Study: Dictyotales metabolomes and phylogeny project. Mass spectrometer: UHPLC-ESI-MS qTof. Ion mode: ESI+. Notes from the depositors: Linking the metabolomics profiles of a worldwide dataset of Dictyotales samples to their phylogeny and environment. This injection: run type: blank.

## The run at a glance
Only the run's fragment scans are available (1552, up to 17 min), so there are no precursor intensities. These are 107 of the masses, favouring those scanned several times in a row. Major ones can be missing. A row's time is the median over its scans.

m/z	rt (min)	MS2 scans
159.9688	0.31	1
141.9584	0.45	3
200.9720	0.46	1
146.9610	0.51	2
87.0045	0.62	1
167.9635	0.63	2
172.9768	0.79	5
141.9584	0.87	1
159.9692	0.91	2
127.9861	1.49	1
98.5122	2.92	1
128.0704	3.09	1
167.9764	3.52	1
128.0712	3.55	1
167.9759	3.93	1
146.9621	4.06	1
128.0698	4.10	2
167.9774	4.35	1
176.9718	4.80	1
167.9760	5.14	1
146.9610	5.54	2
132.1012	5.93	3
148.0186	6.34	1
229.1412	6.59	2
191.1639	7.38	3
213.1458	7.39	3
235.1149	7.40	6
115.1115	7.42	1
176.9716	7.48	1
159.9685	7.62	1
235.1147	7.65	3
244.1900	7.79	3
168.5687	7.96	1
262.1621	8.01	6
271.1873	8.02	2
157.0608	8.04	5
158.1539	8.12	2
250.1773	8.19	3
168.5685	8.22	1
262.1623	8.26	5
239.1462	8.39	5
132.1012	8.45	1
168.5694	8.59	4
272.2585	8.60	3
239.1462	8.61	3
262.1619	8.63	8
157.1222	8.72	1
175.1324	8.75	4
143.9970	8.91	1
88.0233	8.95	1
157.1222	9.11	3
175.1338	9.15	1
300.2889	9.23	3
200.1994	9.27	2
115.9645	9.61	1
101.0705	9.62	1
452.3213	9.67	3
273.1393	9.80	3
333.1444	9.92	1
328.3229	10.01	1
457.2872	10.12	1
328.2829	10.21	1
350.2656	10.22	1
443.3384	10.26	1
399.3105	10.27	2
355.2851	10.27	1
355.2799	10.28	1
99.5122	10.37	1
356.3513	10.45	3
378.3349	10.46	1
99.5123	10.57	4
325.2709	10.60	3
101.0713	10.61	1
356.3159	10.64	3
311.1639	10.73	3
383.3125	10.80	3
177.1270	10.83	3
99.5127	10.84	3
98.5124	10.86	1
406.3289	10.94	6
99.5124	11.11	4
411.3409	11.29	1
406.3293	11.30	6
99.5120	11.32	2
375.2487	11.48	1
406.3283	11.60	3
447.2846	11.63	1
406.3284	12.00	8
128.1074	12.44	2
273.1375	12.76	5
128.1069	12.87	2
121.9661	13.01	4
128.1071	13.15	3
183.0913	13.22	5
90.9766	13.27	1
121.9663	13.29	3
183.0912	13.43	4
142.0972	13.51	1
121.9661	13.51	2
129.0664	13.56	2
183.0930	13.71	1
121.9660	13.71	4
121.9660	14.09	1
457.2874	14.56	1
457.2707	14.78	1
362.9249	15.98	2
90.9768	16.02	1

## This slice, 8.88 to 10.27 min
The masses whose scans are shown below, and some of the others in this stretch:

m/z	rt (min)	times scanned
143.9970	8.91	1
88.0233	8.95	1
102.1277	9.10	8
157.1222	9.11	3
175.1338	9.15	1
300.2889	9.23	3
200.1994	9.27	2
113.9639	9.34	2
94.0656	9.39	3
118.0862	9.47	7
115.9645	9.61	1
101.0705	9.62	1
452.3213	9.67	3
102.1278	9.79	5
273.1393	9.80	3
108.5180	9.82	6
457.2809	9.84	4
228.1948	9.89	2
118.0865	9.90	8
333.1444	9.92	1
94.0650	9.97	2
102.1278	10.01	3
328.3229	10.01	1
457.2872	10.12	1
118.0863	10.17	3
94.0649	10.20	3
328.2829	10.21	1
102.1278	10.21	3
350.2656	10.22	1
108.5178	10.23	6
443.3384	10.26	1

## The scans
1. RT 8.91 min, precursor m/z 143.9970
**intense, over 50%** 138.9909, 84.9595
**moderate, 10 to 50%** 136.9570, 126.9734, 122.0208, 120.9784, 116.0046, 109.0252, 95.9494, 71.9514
No confident match or formula.

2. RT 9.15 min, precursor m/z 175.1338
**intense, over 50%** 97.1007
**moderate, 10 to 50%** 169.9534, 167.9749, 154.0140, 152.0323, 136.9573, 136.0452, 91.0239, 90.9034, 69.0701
No confident match or formula.

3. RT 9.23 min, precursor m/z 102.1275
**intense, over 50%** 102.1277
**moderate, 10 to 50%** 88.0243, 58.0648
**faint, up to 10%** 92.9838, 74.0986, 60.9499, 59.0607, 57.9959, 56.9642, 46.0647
Losses from the precursor: C4H8 to 46.0647. C6H16N+; most likely C6H15N as [M+H]+. No structure assigned. This scan alone may not settle the call.
Ranked candidates for C6H15N [M+H]+: Triethylamine, CCN(CC)CC: 0.46 | other: 0.54

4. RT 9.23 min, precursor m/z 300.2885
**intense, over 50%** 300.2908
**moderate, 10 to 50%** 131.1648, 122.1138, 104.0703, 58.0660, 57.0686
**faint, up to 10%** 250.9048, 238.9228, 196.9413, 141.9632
Tentative composition C18H38NO2+.

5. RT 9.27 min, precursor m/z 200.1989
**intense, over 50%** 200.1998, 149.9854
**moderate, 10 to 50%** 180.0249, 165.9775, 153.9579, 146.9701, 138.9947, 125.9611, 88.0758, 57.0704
Unknown.

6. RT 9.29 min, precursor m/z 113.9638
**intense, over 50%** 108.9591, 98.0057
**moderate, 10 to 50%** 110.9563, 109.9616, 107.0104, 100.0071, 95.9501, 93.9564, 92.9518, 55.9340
Likely inorganic or metal-containing ion.

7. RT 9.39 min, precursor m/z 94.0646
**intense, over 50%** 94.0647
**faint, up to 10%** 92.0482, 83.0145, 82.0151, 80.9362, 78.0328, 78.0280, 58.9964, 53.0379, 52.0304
Tentative composition C6H8N+.

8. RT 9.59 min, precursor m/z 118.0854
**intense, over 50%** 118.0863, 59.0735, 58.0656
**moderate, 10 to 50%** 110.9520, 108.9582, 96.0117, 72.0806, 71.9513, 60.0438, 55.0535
Losses from the precursor: CH2O2 to 72.0806, C2H4O2 to 58.0656. Tentative composition C5H12NO2+.

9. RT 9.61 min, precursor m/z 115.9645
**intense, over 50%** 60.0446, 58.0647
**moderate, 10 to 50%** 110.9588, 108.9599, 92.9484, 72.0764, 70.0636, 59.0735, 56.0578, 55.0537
Unknown.

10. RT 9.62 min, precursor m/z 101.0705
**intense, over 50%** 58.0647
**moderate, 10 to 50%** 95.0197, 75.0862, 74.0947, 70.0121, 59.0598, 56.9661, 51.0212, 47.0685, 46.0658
Losses from the precursor: C2H2O to 59.0598, HNCO to 58.0647. C4H9N2O+; most likely C4H8N2O as [M+H]+. No structure assigned. Some main peaks are unassigned, so the spectrum may be mixed.

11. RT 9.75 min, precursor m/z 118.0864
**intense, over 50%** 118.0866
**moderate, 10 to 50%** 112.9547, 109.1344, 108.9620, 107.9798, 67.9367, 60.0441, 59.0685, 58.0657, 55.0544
Losses from the precursor: C2H4O2 to 58.0657. Composition C5H12NO2+; not identified further.

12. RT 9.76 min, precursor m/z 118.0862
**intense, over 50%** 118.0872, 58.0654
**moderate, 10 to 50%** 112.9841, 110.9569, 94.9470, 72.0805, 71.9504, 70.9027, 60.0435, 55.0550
Losses from the precursor: CH2O2 to 72.0805, C2H4O2 to 58.0654. Composition C5H12NO2+; not identified further.

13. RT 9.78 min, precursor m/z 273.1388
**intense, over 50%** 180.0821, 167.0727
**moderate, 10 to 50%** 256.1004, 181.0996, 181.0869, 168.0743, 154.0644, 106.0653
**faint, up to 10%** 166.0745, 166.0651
Tentative composition C19H17N2+. This scan alone may not settle the call.

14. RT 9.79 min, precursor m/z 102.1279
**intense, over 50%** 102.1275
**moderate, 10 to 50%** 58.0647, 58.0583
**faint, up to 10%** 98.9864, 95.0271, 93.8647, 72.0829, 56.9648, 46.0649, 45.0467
Losses from the precursor: C4H8 to 46.0649. C6H16N+; most likely C6H15N as [M+H]+. No structure assigned.

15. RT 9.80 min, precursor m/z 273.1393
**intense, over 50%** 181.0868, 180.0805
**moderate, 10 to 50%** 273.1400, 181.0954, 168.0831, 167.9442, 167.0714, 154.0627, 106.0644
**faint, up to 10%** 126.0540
Tentative composition C19H17N2+. This scan alone may not settle the call.

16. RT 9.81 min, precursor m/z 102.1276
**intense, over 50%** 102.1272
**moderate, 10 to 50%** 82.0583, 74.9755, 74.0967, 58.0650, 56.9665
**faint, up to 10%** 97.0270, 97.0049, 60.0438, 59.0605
Losses from the precursor: C2H4 to 74.0967. [M+H]+ of C6H15N; best candidate, uncertain: Triethylamine, CCN(CC)CC.
Ranked candidates for C6H15N [M+H]+: Triethylamine, CCN(CC)CC: 0.61 | other: 0.39

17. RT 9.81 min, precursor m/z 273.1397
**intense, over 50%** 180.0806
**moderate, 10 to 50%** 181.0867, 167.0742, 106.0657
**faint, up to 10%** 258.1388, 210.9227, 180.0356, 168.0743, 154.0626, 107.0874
Tentative composition C19H17N2+. This scan alone may not settle the call.

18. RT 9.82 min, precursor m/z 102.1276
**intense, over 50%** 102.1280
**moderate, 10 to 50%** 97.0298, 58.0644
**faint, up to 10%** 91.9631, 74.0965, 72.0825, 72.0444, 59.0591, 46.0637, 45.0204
Losses from the precursor: C2H4 to 74.0965. C6H16N+; most likely C6H15N as [M+H]+. No structure assigned.

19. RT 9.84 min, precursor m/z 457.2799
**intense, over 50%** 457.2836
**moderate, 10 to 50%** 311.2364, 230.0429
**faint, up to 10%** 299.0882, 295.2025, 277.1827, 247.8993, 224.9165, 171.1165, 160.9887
No confident match or formula.

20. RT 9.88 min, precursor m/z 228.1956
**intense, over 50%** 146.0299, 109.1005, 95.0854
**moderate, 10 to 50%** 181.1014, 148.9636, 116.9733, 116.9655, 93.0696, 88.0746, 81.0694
Composition C13H26NO2+; not identified further. Some main peaks are unassigned, so the spectrum may be mixed.

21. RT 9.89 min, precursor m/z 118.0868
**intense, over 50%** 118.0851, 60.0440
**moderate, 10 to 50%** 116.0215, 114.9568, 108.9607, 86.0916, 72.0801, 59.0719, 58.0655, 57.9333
Losses from the precursor: C2H4O2 to 58.0655. Composition C5H12NO2+; not identified further. This scan alone may not settle the call.

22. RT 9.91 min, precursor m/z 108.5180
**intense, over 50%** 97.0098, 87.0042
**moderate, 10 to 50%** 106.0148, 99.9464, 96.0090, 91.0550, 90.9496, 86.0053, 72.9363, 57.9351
Unassigned.

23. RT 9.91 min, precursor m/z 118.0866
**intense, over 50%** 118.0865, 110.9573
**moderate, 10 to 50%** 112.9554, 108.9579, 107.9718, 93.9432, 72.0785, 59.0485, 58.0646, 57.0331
Losses from the precursor: C2H4O2 to 58.0646. Composition C5H12NO2+; not identified further. This scan alone may not settle the call. Some main peaks are unassigned, so the spectrum may be mixed.

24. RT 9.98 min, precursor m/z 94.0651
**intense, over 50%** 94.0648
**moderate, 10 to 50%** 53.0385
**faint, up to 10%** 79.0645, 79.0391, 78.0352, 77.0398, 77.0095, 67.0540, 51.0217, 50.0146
Losses from the precursor: NH3 to 77.0398, HCN to 67.0540. Composition C6H8N+; not identified further.

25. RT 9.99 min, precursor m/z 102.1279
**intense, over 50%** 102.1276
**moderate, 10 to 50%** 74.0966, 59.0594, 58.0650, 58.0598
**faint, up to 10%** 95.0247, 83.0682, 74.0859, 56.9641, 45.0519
Losses from the precursor: C2H4 to 74.0966. C6H16N+; most likely C6H15N as [M+H]+. No structure assigned.

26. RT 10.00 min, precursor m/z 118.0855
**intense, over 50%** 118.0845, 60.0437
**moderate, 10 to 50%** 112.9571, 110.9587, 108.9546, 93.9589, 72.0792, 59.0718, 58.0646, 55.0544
Losses from the precursor: CH2O2 to 72.0792, C2H4O2 to 58.0646. Tentative formulas, best first: C5H12NO2+, score 0.17.

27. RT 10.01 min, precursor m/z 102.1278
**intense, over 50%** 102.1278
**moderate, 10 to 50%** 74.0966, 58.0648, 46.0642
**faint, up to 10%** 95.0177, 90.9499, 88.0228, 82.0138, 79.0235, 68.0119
Losses from the precursor: C2H4 to 74.0966, C4H8 to 46.0642. C6H16N+; most likely C6H15N as [M+H]+. No structure assigned.
Ranked candidates for C6H15N [M+H]+: Triethylamine, CCN(CC)CC: 0.39 | hexylamine, CCCCCCN: 0.25 | 1,3-Dimethylbutylamine, CC(C)CC(C)N: 0.04 | other: 0.32

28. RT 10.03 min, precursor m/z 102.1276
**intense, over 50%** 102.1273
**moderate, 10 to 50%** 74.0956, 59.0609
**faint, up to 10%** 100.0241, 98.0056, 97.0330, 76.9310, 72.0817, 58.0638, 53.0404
Losses from the precursor: C2H4 to 74.0956. C6H16N+; most likely C6H15N as [M+H]+. No structure assigned.

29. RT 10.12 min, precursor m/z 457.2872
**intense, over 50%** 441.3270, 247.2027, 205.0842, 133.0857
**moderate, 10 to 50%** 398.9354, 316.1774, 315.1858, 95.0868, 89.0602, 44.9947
Unassigned.

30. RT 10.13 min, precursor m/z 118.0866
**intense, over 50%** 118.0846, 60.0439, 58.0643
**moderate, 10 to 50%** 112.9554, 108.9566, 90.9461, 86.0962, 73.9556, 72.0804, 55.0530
Losses from the precursor: CH2O2 to 72.0804.

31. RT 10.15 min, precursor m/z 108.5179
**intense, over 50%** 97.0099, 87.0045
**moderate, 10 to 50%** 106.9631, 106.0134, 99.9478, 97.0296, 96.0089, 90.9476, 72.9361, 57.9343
Not annotated.

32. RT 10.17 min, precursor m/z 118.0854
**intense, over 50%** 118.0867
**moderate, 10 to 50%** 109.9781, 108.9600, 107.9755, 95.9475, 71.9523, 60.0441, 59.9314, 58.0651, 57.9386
Losses from the precursor: C2H4O2 to 58.0651. Composition C5H12NO2+; not identified further. This scan alone may not settle the call.

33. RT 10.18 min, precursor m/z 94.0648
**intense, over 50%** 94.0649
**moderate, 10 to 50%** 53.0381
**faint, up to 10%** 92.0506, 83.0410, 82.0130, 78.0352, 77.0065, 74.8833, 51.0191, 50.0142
Composition C6H8N+; not identified further. This scan alone may not settle the call.

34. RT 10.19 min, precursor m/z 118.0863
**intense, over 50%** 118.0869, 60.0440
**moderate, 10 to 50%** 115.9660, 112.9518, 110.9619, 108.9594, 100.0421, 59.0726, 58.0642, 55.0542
Losses from the precursor: C2H4O2 to 58.0642. Composition C5H12NO2+; not identified further.

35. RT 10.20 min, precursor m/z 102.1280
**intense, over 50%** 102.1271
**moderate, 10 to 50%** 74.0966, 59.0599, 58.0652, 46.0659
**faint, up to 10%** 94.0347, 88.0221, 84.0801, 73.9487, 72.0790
Losses from the precursor: C2H4 to 74.0966, C4H8 to 46.0659. C6H16N+; most likely C6H15N as [M+H]+. No structure assigned. This scan alone may not settle the call.
Ranked candidates for C6H15N [M+H]+: Triethylamine, CCN(CC)CC: 0.46 | other: 0.54

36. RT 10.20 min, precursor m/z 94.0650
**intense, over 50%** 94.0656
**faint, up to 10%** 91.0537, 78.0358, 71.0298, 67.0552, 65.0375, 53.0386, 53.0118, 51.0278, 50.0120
Losses from the precursor: HCN to 67.0552. Composition C6H8N+; not identified further.

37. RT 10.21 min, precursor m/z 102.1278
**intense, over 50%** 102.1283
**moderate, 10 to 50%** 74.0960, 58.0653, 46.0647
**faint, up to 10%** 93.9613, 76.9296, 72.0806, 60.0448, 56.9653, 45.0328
Losses from the precursor: C2H4 to 74.0960, C4H8 to 46.0647. [M+H]+ of C6H15N; best candidate, uncertain: Triethylamine, CCN(CC)CC. This scan alone may not settle the call.
Ranked candidates for C6H15N [M+H]+: Triethylamine, CCN(CC)CC: 0.61 | other: 0.39

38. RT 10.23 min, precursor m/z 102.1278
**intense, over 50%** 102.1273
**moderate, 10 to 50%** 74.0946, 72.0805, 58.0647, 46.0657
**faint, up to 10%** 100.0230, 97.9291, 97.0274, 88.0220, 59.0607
Losses from the precursor: C4H8 to 46.0657. [M+H]+ of C6H15N; best candidate, uncertain: Triethylamine, CCN(CC)CC.
Ranked candidates for C6H15N [M+H]+: Triethylamine, CCN(CC)CC: 0.63 | other: 0.37

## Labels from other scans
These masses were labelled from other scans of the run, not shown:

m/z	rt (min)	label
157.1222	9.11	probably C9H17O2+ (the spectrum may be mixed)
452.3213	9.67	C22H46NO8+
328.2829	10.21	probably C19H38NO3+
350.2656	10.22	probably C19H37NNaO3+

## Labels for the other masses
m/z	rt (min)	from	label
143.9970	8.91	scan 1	no label
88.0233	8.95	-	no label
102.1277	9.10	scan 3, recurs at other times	probably C6H15N [M+H]+ (perhaps background, or a peak's tail)
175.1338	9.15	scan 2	no label
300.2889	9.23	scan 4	tentatively C18H38NO2+
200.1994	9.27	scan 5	no label
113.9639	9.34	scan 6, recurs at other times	probably an inorganic or metal-containing ion (perhaps background, or a peak's tail)
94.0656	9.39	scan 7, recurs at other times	tentatively C6H8N+ (perhaps background, or a peak's tail)
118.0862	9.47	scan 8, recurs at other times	tentatively C5H12NO2+ (perhaps background, or a peak's tail)
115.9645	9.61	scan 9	no label
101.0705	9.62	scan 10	probably C4H8N2O [M+H]+ (the spectrum may be mixed)
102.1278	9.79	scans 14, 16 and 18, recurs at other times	tentatively Triethylamine, C6H15N [M+H]+, usually a lab contaminant (perhaps background, or a peak's tail)
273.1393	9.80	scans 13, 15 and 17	tentatively C19H17N2+
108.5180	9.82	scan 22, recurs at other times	no label (perhaps background, or a peak's tail)
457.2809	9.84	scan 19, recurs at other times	no label (perhaps background, or a peak's tail)
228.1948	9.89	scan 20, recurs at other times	probably C13H26NO2+ (the spectrum may be mixed) (perhaps background, or a peak's tail)
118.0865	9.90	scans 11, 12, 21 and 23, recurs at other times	probably C5H12NO2+ (perhaps background, or a peak's tail)
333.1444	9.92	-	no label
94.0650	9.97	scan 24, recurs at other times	probably C6H8N+ (perhaps background, or a peak's tail)
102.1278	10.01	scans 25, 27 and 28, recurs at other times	probably C6H15N [M+H]+ (perhaps background, or a peak's tail)
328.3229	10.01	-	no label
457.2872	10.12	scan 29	no label
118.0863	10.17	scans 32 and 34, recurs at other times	probably C5H12NO2+ (perhaps background, or a peak's tail)
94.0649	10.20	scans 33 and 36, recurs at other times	probably C6H8N+ (perhaps background, or a peak's tail)
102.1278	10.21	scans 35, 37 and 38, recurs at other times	tentatively Triethylamine, C6H15N [M+H]+, usually a lab contaminant (perhaps background, or a peak's tail)
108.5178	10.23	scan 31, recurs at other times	no label (perhaps background, or a peak's tail)
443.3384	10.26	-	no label